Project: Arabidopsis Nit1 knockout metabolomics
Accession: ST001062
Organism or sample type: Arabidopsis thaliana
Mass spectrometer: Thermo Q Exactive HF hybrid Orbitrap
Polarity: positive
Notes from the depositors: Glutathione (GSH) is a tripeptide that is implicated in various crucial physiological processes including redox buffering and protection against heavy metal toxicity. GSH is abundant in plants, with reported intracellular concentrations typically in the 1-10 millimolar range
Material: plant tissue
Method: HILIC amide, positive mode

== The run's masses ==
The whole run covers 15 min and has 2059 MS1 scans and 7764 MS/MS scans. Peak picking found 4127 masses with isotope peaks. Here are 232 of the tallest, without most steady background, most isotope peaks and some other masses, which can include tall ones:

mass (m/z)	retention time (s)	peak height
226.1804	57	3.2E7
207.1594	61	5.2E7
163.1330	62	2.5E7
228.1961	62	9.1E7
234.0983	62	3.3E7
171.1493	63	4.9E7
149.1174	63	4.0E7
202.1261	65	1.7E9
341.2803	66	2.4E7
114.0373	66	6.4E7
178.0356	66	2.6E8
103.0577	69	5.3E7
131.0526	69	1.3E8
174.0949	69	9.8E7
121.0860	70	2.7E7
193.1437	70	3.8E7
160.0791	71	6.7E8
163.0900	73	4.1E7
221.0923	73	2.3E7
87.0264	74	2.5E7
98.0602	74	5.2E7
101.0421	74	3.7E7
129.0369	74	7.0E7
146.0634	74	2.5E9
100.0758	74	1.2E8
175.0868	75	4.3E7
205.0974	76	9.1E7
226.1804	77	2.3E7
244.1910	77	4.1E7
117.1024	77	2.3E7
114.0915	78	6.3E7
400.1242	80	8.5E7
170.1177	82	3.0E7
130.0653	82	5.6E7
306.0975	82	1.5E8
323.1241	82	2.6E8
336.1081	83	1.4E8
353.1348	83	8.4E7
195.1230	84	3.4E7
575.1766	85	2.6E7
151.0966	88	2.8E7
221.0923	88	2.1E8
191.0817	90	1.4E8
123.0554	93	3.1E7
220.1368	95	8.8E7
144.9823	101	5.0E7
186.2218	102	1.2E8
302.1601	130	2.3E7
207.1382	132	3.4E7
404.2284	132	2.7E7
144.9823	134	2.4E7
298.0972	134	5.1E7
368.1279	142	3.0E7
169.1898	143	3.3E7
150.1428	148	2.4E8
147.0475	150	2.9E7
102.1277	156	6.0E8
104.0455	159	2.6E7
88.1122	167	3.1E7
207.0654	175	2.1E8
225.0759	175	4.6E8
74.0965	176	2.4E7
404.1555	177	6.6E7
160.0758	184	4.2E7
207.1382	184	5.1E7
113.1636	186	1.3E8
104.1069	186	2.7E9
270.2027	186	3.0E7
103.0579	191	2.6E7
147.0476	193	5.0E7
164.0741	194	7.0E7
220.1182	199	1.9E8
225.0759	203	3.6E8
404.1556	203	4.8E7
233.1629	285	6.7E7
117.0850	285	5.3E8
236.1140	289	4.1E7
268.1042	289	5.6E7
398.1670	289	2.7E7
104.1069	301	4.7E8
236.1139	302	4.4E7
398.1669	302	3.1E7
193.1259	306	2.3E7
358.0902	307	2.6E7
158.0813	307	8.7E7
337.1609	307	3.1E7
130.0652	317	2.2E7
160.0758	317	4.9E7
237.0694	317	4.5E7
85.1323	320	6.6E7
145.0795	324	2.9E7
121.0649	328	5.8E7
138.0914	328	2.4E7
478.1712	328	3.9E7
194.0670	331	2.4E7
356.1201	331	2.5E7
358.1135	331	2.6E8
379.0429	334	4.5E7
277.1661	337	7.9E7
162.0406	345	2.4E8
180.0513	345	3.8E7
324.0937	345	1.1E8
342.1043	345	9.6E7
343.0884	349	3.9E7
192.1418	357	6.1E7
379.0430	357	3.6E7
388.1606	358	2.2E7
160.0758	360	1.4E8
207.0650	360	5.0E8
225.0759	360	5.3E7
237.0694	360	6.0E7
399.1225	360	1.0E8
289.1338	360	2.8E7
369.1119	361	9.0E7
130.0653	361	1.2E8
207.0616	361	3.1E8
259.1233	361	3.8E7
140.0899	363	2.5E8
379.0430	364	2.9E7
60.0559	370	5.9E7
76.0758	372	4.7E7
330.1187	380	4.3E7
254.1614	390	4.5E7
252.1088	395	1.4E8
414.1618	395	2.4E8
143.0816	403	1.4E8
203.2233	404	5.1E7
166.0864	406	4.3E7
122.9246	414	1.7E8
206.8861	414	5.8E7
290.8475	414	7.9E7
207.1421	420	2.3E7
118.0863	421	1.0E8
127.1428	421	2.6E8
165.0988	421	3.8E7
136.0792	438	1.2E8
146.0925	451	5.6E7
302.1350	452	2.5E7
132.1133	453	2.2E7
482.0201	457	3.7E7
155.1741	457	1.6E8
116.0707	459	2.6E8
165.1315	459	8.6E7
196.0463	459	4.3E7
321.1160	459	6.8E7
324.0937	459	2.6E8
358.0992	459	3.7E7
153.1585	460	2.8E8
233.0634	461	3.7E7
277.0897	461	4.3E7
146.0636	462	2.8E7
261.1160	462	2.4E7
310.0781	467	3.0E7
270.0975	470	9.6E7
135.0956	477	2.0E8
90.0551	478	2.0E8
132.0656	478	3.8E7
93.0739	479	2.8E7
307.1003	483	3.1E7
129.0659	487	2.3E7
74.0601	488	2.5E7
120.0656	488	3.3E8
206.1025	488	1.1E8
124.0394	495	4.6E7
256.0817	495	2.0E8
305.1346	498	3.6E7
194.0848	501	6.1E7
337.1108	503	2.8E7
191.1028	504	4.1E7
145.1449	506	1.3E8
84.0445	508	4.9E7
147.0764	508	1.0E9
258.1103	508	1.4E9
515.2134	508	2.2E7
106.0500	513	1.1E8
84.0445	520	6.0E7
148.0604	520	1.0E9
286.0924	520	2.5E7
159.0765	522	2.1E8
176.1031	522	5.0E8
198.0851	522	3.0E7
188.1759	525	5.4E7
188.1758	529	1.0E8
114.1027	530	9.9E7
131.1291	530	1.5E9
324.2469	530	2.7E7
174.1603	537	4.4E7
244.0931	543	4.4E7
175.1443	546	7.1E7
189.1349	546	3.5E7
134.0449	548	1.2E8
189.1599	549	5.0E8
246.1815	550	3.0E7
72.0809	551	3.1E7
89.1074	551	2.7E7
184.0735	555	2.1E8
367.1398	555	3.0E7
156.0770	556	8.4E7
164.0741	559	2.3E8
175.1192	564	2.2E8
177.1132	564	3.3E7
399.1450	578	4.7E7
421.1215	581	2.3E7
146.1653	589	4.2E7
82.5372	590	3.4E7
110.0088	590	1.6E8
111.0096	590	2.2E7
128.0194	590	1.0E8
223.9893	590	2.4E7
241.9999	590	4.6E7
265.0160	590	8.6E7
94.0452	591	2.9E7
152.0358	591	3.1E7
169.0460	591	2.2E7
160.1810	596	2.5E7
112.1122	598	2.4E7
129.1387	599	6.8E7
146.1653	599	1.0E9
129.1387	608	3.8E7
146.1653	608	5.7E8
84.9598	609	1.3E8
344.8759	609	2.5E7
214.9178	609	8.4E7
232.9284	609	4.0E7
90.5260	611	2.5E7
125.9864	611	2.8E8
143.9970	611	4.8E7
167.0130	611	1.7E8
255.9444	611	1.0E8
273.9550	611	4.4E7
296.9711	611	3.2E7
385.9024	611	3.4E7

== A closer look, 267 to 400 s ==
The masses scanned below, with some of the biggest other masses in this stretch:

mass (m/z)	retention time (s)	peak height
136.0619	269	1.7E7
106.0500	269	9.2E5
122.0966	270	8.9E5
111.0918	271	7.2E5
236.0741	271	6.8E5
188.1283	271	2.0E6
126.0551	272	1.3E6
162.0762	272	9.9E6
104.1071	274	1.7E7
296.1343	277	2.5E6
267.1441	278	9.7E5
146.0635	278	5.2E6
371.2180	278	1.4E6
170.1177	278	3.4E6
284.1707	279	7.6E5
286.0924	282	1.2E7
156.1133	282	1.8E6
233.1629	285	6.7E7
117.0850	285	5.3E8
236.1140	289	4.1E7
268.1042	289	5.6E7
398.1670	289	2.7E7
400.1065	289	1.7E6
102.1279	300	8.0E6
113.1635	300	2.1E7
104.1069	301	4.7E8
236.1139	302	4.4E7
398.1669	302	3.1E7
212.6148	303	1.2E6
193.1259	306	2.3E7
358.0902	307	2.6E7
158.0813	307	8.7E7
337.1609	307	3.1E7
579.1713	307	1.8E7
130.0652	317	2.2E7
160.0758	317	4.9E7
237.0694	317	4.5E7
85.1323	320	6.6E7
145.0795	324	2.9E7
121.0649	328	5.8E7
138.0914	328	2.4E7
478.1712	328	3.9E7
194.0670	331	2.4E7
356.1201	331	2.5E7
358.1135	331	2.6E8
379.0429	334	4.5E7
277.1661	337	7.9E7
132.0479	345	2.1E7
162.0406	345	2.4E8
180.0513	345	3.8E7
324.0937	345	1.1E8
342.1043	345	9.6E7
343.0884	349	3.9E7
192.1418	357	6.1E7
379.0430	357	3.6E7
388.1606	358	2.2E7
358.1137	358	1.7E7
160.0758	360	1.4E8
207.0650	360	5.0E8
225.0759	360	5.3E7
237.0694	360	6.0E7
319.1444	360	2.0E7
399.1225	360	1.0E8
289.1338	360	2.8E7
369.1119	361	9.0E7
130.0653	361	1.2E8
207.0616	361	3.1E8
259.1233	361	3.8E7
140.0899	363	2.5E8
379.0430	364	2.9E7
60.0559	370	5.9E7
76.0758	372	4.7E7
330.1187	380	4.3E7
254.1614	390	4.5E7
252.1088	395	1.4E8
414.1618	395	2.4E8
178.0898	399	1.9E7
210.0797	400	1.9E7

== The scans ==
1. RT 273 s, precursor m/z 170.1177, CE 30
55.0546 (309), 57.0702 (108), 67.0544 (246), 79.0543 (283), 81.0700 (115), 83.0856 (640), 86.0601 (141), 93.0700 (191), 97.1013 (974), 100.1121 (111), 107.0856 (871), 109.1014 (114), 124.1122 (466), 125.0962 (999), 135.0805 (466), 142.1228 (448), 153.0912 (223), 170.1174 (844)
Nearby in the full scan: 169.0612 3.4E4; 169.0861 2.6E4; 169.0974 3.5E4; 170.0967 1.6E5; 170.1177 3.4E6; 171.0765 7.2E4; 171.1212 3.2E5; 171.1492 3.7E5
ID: Composition C9H16NO2+; not identified further.
Fragment ions: 55.0546: C4H7+ | 57.0702: C4H9+ | 67.0544: C5H7+ | 79.0543: C6H7+ (loss of C3H9NO2) | 81.0700: C6H9+ (loss of C3H7NO2) | 83.0856: C6H11+ (loss of C3H5NO2) | 86.0601: C4H8NO+ (loss of C5H8O) | 93.0700: C7H9+ (loss of C2H7NO2) | 97.1013: C7H13+ (loss of C2H3NO2) | 100.1121: C6H14N+ (loss of C3H2O2) | 107.0856: C8H11+ (loss of CH5NO2) | 109.1014: C8H13+ (loss of CH3NO2) | 124.1122: C8H14N+ (loss of CH2O2) | 125.0962: C8H13O+ (loss of CH3NO) | 135.0805: C9H11O+ (loss of H2O + NH3) | 142.1228: C8H16NO+ (loss of CO) | 153.0912: C9H13O2+ (loss of NH3) | 170.1174: C9H16NO2+ (precursor)

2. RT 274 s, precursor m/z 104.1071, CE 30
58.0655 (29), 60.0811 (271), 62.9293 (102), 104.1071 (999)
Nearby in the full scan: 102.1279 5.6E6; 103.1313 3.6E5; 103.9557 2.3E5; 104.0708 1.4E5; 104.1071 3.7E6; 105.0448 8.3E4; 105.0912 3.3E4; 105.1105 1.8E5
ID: Best structure, with high confidence: Choline, C[N+](C)(C)CCO (C5H14NO, [M]+).
Structure candidates for C5H14NO [M]+, most likely first: 0.90 Choline, C[N+](C)(C)CCO | 0.10 not listed
Fragment ions: 58.0655: C3H8N+ dimethyliminium | 60.0811: C3H10N+ protonated trimethylamine | 104.1071: C5H14NO+ (precursor)

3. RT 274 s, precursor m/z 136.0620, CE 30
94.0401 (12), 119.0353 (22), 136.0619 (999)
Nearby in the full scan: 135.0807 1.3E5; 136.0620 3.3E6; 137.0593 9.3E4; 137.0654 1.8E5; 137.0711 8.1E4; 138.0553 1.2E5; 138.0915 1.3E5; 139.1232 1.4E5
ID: Composition C5H6N5+; not identified further.
Fragment ions: 94.0401: C4H4N3+ (loss of CH2N2) | 119.0353: C5H3N4+ (loss of NH3) | 136.0619: C5H6N5+ (precursor)

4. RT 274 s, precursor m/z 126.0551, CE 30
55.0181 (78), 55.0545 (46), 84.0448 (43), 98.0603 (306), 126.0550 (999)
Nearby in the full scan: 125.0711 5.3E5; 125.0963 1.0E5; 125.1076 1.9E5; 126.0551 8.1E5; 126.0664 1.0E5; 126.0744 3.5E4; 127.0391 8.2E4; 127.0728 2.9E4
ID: Composition C6H8NO2+; not identified further.
Fragment ions: 55.0181: C3H3O+ (loss of C3H5NO) | 55.0545: C4H7+ (loss of C2HNO2) | 84.0448: C4H6NO+ (loss of C2H2O) | 98.0603: C5H8NO+ (loss of CO) | 126.0550: C6H8NO2+ (precursor)

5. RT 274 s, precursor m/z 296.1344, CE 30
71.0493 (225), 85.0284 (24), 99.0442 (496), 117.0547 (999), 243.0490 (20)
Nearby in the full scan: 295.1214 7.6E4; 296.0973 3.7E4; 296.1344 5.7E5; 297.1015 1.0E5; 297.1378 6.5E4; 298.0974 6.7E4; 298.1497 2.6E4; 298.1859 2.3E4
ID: Composition C11H22NO8+; not identified further.
Fragment ions: 71.0493: C4H7O+ | 99.0442: C5H7O2+ | 117.0547: C5H9O3+

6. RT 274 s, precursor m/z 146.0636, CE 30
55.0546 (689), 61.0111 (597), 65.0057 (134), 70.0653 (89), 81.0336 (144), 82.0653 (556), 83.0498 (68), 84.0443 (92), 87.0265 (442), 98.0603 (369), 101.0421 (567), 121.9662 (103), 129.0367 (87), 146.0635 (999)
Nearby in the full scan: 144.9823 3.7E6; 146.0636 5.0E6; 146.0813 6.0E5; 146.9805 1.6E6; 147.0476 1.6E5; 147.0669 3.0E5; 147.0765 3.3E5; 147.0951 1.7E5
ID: Composition C6H12NOS+; not identified further. Class: Sulfoxides.
Fragment ions: 55.0546: C4H7+ (loss of C2H5NOS) | 61.0111: C2H5S+ (loss of C4H7NO) | 65.0057: CH5OS+ (loss of C5H7N) | 70.0653: C4H8N+ (loss of C2H4OS) | 81.0336: C5H5O+ | 82.0653: C5H8N+ (loss of CH4OS) | 83.0498: C5H7O+ (loss of CH5NS) | 84.0443: C4H6NO+ (loss of C2H6S) | 87.0265: C4H7S+ (loss of C2H5NO) | 98.0603: C5H8NO+ (loss of CH4S) | 101.0421: C5H9S+ (loss of CH3NO) | 129.0367: C6H9OS+ (loss of NH3) | 146.0635: C6H12NOS+ (precursor)

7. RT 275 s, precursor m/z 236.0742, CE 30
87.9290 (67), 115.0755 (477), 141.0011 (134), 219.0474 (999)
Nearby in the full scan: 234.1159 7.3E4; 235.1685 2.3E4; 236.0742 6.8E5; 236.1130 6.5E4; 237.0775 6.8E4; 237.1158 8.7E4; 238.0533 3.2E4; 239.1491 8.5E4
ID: Composition C12H14NO2S+; not identified further.
Fragment ions: 115.0755: C6H11O2+ | 141.0011: C6H5O2S+ (loss of C6H9N) | 219.0474: C12H11O2S+ (loss of NH3)

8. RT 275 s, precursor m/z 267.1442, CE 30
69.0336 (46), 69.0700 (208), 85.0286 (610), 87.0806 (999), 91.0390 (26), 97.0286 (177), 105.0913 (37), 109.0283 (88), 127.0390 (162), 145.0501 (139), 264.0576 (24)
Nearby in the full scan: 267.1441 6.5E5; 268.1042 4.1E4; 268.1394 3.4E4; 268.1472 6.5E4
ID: Likely formula C11H22O7 ([M+H]+, ion C11H23O7+). Class: Fatty Acyls.
Structure candidates for C11H22O7 [M+H]+, most likely first: 0.15 2-(hydroxymethyl)-6-(4-hydroxypentoxy)oxane-3,4,5-triol, CC(O)CCCOC1OC(CO)C(O)C(O)C1O | 0.03 CC(CCO)COC1OC(CO)C(O)C(O)C1O (in silico) | 0.82 not listed
Fragment ions: 69.0336: C4H5O+ | 69.0700: C5H9+ | 85.0286: C4H5O2+ | 87.0806: C5H11O+ | 97.0286: C5H5O2+ | 109.0283: C6H5O2+ | 127.0390: C6H7O3+ | 145.0501: C6H9O4+

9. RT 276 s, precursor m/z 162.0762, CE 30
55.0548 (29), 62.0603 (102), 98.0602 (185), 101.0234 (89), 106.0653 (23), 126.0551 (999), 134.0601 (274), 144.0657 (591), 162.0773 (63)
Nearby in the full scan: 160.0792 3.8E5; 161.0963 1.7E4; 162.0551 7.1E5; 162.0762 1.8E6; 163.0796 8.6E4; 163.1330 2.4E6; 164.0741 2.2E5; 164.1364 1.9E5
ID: Likely formula C6H11NO4 ([M+H]+, ion C6H12NO4+).
Structure candidates for C6H11NO4 [M+H]+, most likely first: 0.32 4-(2-hydroxyethylamino)-4-oxobutanoic acid, O=C(O)CCC(=O)NCCO | 0.10 4-(2-aminoethoxy)-4-oxobutanoic acid, NCCOC(=O)CCC(=O)O | 0.58 not listed
Fragment ions: 62.0603: C2H8NO+ | 98.0602: C5H8NO+ (loss of CH2O2 + H2O) | 101.0234: C4H5O3+ (loss of C2H7NO) | 126.0551: C6H8NO2+ (loss of 2 H2O) | 144.0657: C6H10NO3+ (loss of H2O) | 162.0773: C6H12NO4+ (precursor)

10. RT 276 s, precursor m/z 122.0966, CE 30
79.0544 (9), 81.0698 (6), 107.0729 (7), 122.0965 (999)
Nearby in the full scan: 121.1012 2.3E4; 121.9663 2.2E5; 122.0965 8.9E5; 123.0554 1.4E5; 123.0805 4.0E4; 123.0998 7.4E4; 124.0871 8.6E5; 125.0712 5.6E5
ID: Composition C8H12N+; not identified further.
Fragment ions: 79.0544: C6H7+ (loss of C2H5N) | 81.0698: C6H9+ (loss of C2H3N) | 107.0729: C7H9N+• | 122.0965: C8H12N+ (precursor)

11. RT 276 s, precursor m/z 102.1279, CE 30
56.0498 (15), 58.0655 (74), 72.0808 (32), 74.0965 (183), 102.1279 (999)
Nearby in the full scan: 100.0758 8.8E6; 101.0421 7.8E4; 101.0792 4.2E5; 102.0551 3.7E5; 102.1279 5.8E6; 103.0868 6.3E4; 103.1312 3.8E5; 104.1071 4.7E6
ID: Likely formula C6H15N ([M+H]+, ion C6H16N+). Class: Organonitrogen compounds.
Structure candidates for C6H15N [M+H]+, most likely first: 0.45 Triethylamine, CCN(CC)CC | 0.55 not listed
Fragment ions: 58.0655: C3H8N+ (loss of C3H8) | 72.0808: C4H10N+ (loss of C2H6) | 74.0965: C4H12N+ (loss of C2H4) | 102.1279: C6H16N+ (precursor)

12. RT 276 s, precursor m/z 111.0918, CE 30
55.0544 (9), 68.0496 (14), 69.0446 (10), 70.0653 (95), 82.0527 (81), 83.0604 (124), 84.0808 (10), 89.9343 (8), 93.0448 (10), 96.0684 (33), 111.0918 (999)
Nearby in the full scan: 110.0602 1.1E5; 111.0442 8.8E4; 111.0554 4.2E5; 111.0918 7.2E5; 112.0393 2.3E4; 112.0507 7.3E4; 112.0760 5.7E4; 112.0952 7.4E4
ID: Composition C6H11N2+; not identified further.
Fragment ions: 55.0544: C4H7+ (loss of C2H4N2) | 68.0496: C4H6N+ (loss of C2H5N) | 69.0446: C3H5N2+ (loss of C3H6) | 70.0653: C4H8N+ (loss of C2H3N) | 83.0604: C4H7N2+ (loss of C2H4) | 84.0808: C5H10N+ (loss of HCN) | 111.0918: C6H11N2+ (precursor)

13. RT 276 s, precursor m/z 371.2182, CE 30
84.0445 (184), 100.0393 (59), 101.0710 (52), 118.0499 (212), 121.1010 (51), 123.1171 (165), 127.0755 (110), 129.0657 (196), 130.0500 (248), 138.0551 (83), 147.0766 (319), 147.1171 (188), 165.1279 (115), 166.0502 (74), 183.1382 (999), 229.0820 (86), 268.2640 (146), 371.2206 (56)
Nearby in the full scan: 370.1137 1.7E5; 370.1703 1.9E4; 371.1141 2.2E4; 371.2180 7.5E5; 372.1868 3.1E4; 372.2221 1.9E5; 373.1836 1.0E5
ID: Likely formula C18H30N2O6 ([M+H]+, ion C18H31N2O6+).
Fragment ions: 84.0445: C4H6NO+ | 100.0393: C4H6NO2+ | 101.0710: C4H9N2O+ | 118.0499: C4H8NO3+ | 121.1010: C9H13+ | 123.1171: C9H15+ | 127.0755: C7H11O2+ | 129.0657: C5H9N2O2+ | 130.0500: C5H8NO3+ | 138.0551: C7H8NO2+ | 147.0766: C5H11N2O3+ | 147.1171: C11H15+ | 165.1279: C11H17O+ | 166.0502: C8H8NO3+ | 183.1382: C11H19O2+ | 229.0820: C9H13N2O5+ | 371.2206: C18H31N2O6+ (precursor)

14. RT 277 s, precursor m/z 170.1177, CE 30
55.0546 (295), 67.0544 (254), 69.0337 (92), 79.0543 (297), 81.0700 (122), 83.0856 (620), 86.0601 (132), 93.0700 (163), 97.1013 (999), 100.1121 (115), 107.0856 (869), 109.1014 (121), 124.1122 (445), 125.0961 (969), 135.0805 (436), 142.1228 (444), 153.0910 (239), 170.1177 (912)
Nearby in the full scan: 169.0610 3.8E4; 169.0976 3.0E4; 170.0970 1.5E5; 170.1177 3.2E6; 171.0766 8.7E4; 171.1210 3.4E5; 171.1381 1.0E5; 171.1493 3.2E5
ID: Composition C9H16NO2+; not identified further.
Fragment ions: 55.0546: C4H7+ | 67.0544: C5H7+ | 69.0337: C4H5O+ | 79.0543: C6H7+ (loss of C3H9NO2) | 81.0700: C6H9+ (loss of C3H7NO2) | 83.0856: C6H11+ (loss of C3H5NO2) | 86.0601: C4H8NO+ (loss of C5H8O) | 93.0700: C7H9+ (loss of C2H7NO2) | 97.1013: C7H13+ (loss of C2H3NO2) | 100.1121: C6H14N+ (loss of C3H2O2) | 107.0856: C8H11+ (loss of CH5NO2) | 109.1014: C8H13+ (loss of CH3NO2) | 124.1122: C8H14N+ (loss of CH2O2) | 125.0961: C8H13O+ (loss of CH3NO) | 135.0805: C9H11O+ (loss of H2O + NH3) | 142.1228: C8H16NO+ (loss of CO) | 153.0910: C9H13O2+ (loss of NH3) | 170.1177: C9H16NO2+ (precursor)

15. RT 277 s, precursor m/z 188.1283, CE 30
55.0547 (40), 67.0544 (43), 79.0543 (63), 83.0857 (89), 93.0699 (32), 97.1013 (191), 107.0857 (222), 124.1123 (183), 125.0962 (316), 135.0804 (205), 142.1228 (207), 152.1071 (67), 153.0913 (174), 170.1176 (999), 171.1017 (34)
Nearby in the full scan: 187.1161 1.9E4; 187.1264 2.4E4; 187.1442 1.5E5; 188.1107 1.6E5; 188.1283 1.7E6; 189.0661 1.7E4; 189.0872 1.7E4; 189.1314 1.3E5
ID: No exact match. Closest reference: Azelaic acid, O=C(O)CCCCCCCC(=O)O ([M+H]+ 189.1121), shifted by -0.9840 (+HN -O). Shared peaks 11, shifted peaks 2. That gives C9H17NO3 ([M+H]+). The scaffold is a hypothesis.
Fragment ions: 55.0547: C4H7+ | 67.0544: C5H7+ | 79.0543: C6H7+ | 83.0857: C6H11+ | 93.0699: C7H9+ | 97.1013: C7H13+ (loss of C2H5NO3) | 107.0857: C8H11+ | 124.1123: C8H14N+ (loss of CH2O2 + H2O) | 125.0962: C8H13O+ (loss of CH5NO2) | 135.0804: C9H11O+ (loss of 2 H2O + NH3) | 142.1228: C8H16NO+ (loss of CH2O2) | 152.1071: C9H14NO+ (loss of 2 H2O) | 153.0913: C9H13O2+ (loss of H2O + NH3) | 170.1176: C9H16NO2+ (loss of H2O) | 171.1017: C9H15O3+ (loss of NH3)

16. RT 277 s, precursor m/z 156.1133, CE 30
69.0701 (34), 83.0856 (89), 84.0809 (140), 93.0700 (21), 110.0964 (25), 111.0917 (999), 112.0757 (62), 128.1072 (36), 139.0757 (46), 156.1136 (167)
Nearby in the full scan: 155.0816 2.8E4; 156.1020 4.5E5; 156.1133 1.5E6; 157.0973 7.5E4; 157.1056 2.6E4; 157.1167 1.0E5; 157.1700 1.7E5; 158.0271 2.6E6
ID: Likely formula C7H13N3O ([M+H]+, ion C7H14N3O+).
Fragment ions: 83.0856: C6H11+ (loss of CH3N3O) | 84.0809: C5H10N+ (loss of C2H4N2O) | 111.0917: C6H11N2+ (loss of CH3NO) | 112.0757: C6H10NO+ (loss of CH4N2) | 156.1136: C7H14N3O+ (precursor)

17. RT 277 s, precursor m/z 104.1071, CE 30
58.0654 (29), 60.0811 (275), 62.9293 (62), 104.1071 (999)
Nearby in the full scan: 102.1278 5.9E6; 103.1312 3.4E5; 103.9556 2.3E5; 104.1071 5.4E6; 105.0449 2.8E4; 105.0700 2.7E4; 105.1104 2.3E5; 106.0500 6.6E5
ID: Best structure, with high confidence: Choline, C[N+](C)(C)CCO (C5H14NO, [M]+).
Structure candidates for C5H14NO [M]+, most likely first: 0.92 Choline, C[N+](C)(C)CCO | 0.08 not listed
Fragment ions: 58.0654: C3H8N+ dimethyliminium | 60.0811: C3H10N+ protonated trimethylamine | 104.1071: C5H14NO+ (precursor)

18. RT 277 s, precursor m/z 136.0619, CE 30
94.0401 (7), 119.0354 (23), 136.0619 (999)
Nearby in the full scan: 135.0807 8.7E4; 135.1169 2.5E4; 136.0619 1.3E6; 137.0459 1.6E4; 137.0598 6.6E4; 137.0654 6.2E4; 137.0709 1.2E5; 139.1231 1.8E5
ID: Composition C5H6N5+; not identified further.
Fragment ions: 94.0401: C4H4N3+ (loss of CH2N2) | 119.0354: C5H3N4+ (loss of NH3) | 136.0619: C5H6N5+ (precursor)

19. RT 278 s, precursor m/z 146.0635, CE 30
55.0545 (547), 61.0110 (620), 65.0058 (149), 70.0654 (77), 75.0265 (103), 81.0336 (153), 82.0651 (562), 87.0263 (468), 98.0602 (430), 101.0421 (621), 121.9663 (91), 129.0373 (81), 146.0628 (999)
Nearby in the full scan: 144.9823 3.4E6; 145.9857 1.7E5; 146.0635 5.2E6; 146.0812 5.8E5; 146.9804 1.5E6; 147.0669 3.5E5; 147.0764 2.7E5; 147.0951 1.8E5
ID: Composition C6H12NOS+; not identified further.
Fragment ions: 55.0545: C4H7+ (loss of C2H5NOS) | 61.0110: C2H5S+ (loss of C4H7NO) | 65.0058: CH5OS+ (loss of C5H7N) | 70.0654: C4H8N+ (loss of C2H4OS) | 75.0265: C3H7S+ (loss of C3H5NO) | 81.0336: C5H5O+ | 82.0651: C5H8N+ (loss of CH4OS) | 87.0263: C4H7S+ (loss of C2H5NO) | 98.0602: C5H8NO+ (loss of CH4S) | 101.0421: C5H9S+ (loss of CH3NO) | 129.0373: C6H9OS+ (loss of NH3) | 146.0628: C6H12NOS+ (precursor)

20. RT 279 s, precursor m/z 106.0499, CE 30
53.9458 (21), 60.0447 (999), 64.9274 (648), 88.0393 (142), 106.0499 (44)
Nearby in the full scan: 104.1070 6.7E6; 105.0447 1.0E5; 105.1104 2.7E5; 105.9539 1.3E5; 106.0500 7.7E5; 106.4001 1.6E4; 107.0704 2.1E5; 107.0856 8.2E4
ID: Likely formula C3H7NO3 ([M+H]+, ion C3H8NO3+).
Structure candidates for C3H7NO3 [M+H]+, most likely first: 0.41 SERINE, NC(CO)C(=O)O | 0.59 not listed
Fragment ions: 60.0447: C2H6NO+ (loss of CH2O2) | 88.0393: C3H6NO2+ (loss of H2O) | 106.0499: C3H8NO3+ (precursor)

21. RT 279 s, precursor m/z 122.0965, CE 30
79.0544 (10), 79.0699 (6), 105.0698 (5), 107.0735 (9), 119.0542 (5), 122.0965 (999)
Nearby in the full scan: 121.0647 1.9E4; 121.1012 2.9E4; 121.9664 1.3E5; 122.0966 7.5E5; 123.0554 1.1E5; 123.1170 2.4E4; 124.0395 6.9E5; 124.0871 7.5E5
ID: Likely formula C8H11N ([M+H]+, ion C8H12N+). Class: Benzene and substituted derivatives.
Structure candidates for C8H11N [M+H]+, most likely first: 0.37 2,5-Xylidine, Cc1ccc(C)c(N)c1 | 0.09 3,5-Xylidine, Cc1cc(C)cc(N)c1 | 0.08 3,4-Dimethylaniline, Cc1ccc(N)cc1C | 0.07 2,4-Dimethylaniline, Cc1ccc(N)c(C)c1 | 0.39 not listed
Fragment ions: 79.0544: C6H7+ (loss of C2H5N) | 105.0698: C8H9+ (loss of NH3) | 107.0735: C7H9N+• | 122.0965: C8H12N+ (precursor)

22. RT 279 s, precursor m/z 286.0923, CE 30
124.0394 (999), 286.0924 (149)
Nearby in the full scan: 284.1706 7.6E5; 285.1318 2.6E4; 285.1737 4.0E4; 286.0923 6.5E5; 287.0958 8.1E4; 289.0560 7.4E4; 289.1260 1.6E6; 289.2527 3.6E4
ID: Composition C12H16NO7+; not identified further.
Structure candidates, most likely first: 0.15 N-Glucosylnicotinate, O=C(O)c1ccc[n+](C2OC(CO)C(O)C(O)C2O)c1 as [M]+ | 0.07 O=CC(O)C(O)C(O)C(O)COC(=O)c1ccncc1 as [M+H]+ | 0.04 Buchananine, O=C(OCC1OC(O)C(O)C(O)C1O)c1cccnc1 as [M+H]+ | 0.74 not listed
Fragment ions: 124.0394: C6H6NO2+ | 286.0924: C12H16NO7+ (precursor)

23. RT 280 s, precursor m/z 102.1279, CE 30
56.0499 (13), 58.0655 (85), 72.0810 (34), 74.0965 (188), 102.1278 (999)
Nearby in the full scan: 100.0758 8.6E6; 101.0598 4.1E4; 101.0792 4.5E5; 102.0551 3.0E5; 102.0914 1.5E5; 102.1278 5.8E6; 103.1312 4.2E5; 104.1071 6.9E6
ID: Likely formula C6H15N ([M+H]+, ion C6H16N+). Class: Organonitrogen compounds.
Structure candidates for C6H15N [M+H]+, most likely first: 0.45 Triethylamine, CCN(CC)CC | 0.55 not listed
Fragment ions: 58.0655: C3H8N+ (loss of C3H8) | 72.0810: C4H10N+ (loss of C2H6) | 74.0965: C4H12N+ (loss of C2H4) | 102.1278: C6H16N+ (precursor)

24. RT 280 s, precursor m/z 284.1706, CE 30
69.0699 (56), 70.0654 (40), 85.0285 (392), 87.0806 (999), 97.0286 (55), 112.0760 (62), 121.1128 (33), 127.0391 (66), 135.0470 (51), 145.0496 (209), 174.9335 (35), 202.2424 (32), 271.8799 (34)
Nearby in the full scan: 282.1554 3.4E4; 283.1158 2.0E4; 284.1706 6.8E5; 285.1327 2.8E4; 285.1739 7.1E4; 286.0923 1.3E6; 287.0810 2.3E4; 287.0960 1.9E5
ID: Elutes with scan 8, and the two masses fit one molecule, C11H22O7, as [M+H]+ there and [M+NH4]+ here. That would make the ion C11H26NO7+.
Fragment ions: 69.0699: C5H9+ | 85.0285: C4H5O2+ | 87.0806: C5H11O+ | 97.0286: C5H5O2+ | 127.0391: C6H7O3+ | 145.0496: C6H9O4+

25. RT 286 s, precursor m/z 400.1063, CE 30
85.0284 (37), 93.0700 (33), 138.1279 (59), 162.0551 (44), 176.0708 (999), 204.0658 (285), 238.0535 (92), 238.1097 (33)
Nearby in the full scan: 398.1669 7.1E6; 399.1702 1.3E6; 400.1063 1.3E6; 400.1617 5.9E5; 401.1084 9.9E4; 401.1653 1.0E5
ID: Tentative composition C17H22NO8S+.
Fragment ions: 138.1279: C9H16N+ | 162.0551: C9H8NO2+ | 176.0708: C10H10NO2+ | 204.0658: C11H10NO3+ | 238.0535: C11H12NO3S+

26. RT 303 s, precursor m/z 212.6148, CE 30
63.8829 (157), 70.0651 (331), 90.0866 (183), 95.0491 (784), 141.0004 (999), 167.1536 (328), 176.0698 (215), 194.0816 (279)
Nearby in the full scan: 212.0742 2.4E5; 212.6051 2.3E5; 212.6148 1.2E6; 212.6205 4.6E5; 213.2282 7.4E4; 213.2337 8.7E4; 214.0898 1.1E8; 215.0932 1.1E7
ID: No annotation.

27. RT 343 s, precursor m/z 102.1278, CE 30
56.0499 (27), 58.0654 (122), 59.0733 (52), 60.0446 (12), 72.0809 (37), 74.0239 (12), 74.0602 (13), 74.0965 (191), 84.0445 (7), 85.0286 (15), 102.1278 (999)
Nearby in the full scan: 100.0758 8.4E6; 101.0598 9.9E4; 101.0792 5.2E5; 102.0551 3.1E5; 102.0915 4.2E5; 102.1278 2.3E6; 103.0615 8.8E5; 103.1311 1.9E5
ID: Likely formula C6H15N ([M+H]+, ion C6H16N+).
Structure candidates for C6H15N [M+H]+, most likely first: 0.44 Triethylamine, CCN(CC)CC | 0.56 not listed
Fragment ions: 58.0654: C3H8N+ (loss of C3H8) | 72.0809: C4H10N+ (loss of C2H6) | 74.0965: C4H12N+ (loss of C2H4) | 102.1278: C6H16N+ (precursor)

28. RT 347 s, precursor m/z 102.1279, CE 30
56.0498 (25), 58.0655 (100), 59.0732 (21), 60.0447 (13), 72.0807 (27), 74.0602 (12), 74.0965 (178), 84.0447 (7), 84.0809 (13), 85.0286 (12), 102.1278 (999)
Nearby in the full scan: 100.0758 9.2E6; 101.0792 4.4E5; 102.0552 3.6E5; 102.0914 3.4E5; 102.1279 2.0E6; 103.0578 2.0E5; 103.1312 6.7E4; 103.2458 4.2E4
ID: Tentatively Triethylamine, CCN(CC)CC (C6H15N, [M+H]+). Class: Organonitrogen compounds.
Structure candidates for C6H15N [M+H]+, most likely first: 0.52 Triethylamine, CCN(CC)CC | 0.48 not listed
Fragment ions: 58.0655: C3H8N+ (loss of C3H8) | 72.0807: C4H10N+ (loss of C2H6) | 74.0965: C4H12N+ (loss of C2H4) | 102.1278: C6H16N+ (precursor)

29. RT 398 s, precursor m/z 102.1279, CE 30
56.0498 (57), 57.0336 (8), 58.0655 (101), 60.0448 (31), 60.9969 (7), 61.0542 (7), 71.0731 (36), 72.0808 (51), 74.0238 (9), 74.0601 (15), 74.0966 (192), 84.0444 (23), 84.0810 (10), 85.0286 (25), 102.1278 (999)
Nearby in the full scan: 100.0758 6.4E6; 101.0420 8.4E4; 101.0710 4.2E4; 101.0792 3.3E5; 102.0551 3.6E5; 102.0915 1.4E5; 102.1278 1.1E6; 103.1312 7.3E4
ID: Tentatively Triethylamine, CCN(CC)CC (C6H15N, [M+H]+).
Structure candidates for C6H15N [M+H]+, most likely first: 0.51 Triethylamine, CCN(CC)CC | 0.49 not listed
Fragment ions: 58.0655: C3H8N+ (loss of C3H8) | 72.0808: C4H10N+ (loss of C2H6) | 74.0966: C4H12N+ (loss of C2H4) | 102.1278: C6H16N+ (precursor)

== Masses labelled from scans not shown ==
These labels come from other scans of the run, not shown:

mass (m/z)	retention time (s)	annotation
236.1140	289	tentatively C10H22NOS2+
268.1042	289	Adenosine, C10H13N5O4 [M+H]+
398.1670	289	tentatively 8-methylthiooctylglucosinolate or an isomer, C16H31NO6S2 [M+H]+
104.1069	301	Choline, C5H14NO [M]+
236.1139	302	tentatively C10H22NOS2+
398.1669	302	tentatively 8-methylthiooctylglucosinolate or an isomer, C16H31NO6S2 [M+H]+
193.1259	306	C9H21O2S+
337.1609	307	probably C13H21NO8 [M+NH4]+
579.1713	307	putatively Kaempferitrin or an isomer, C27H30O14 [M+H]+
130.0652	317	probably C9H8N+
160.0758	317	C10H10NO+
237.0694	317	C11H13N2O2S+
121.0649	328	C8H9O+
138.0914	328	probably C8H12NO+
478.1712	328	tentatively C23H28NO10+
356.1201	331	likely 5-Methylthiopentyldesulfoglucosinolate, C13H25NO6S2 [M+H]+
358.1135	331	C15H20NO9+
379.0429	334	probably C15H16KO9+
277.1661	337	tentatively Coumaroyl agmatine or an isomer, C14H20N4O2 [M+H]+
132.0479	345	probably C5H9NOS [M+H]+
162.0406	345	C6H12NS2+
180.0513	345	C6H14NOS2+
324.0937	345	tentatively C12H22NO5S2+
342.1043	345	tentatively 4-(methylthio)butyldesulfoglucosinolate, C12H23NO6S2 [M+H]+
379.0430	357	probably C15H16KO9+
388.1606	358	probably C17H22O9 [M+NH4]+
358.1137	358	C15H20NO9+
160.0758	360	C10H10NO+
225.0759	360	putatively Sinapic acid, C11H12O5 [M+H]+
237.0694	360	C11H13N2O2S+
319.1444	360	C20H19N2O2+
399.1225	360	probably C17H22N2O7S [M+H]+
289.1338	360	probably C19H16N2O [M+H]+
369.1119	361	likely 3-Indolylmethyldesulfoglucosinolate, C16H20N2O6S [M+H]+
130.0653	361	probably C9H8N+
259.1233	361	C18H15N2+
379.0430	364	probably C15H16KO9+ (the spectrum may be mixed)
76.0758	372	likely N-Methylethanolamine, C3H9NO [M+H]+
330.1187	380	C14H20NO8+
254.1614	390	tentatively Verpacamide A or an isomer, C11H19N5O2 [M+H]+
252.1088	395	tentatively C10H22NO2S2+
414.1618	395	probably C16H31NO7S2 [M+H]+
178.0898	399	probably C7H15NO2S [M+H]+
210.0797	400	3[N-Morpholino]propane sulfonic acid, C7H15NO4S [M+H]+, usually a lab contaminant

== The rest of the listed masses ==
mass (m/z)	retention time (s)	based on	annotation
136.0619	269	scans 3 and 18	C5H6N5+
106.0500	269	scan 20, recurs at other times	probably C3H7NO3 [M+H]+ (perhaps background, or a peak's tail)
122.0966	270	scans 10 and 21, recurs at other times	probably C8H11N [M+H]+ (perhaps background, or a peak's tail)
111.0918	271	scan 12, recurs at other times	C6H11N2+ (perhaps background, or a peak's tail)
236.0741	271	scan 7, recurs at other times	C12H14NO2S+ (perhaps background, or a peak's tail)
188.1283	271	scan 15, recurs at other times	probably C9H17NO3 [M+H]+ (perhaps background, or a peak's tail)
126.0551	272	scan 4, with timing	C6H8NO2+, probably an in-source fragment of the molecule that gives 162.0762 (C6H11NO4)
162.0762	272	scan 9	probably C6H11NO4 [M+H]+
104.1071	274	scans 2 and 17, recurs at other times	Choline, C5H14NO [M]+ (perhaps background, or a peak's tail)
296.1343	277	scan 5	C11H22NO8+
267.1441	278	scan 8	probably C11H22O7 [M+H]+
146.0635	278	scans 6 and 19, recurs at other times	C6H12NOS+ (perhaps background, or a peak's tail)
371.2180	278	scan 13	probably C18H30N2O6 [M+H]+
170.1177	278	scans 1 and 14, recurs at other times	C9H16NO2+ (perhaps background, or a peak's tail)
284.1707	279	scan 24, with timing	probably [M+NH4]+ of the molecule that gives 267.1441 (C11H22O7)
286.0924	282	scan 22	C12H16NO7+
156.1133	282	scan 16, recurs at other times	probably C7H13N3O [M+H]+ (perhaps background, or a peak's tail)
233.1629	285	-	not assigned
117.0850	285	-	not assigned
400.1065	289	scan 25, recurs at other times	tentatively C17H22NO8S+ (perhaps background, or a peak's tail)
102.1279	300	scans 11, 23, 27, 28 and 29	tentatively Triethylamine, C6H15N [M+H]+, usually a lab contaminant
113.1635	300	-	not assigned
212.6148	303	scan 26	not assigned
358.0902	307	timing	probably [M+K]+ of the molecule that gives 337.1609 (C13H21NO8)
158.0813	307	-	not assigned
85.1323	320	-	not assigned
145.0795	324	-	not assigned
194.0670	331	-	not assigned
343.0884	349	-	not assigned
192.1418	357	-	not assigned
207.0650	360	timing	probably [M+H-H2O]+ of the molecule that gives 225.0759 (putatively Sinapic acid)
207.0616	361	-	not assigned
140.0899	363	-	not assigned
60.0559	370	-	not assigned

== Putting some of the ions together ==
- At 272 s, 2 masses probably come from one molecule, C6H11NO4: 162.0762 [M+H]+ and 126.0551 fragment.
- At 278 s, 2 masses probably come from one molecule, C11H22O7: 267.1441 [M+H]+ and 284.1707 [M+NH4]+.
- At 307 s, 2 masses probably come from one molecule, C13H21NO8: 337.1609 [M+NH4]+ and 358.0902 [M+K]+.
- At 360 s, 2 masses probably come from one molecule, putatively Sinapic acid (C11H12O5): 225.0759 [M+H]+ and 207.0650 [M+H-H2O]+.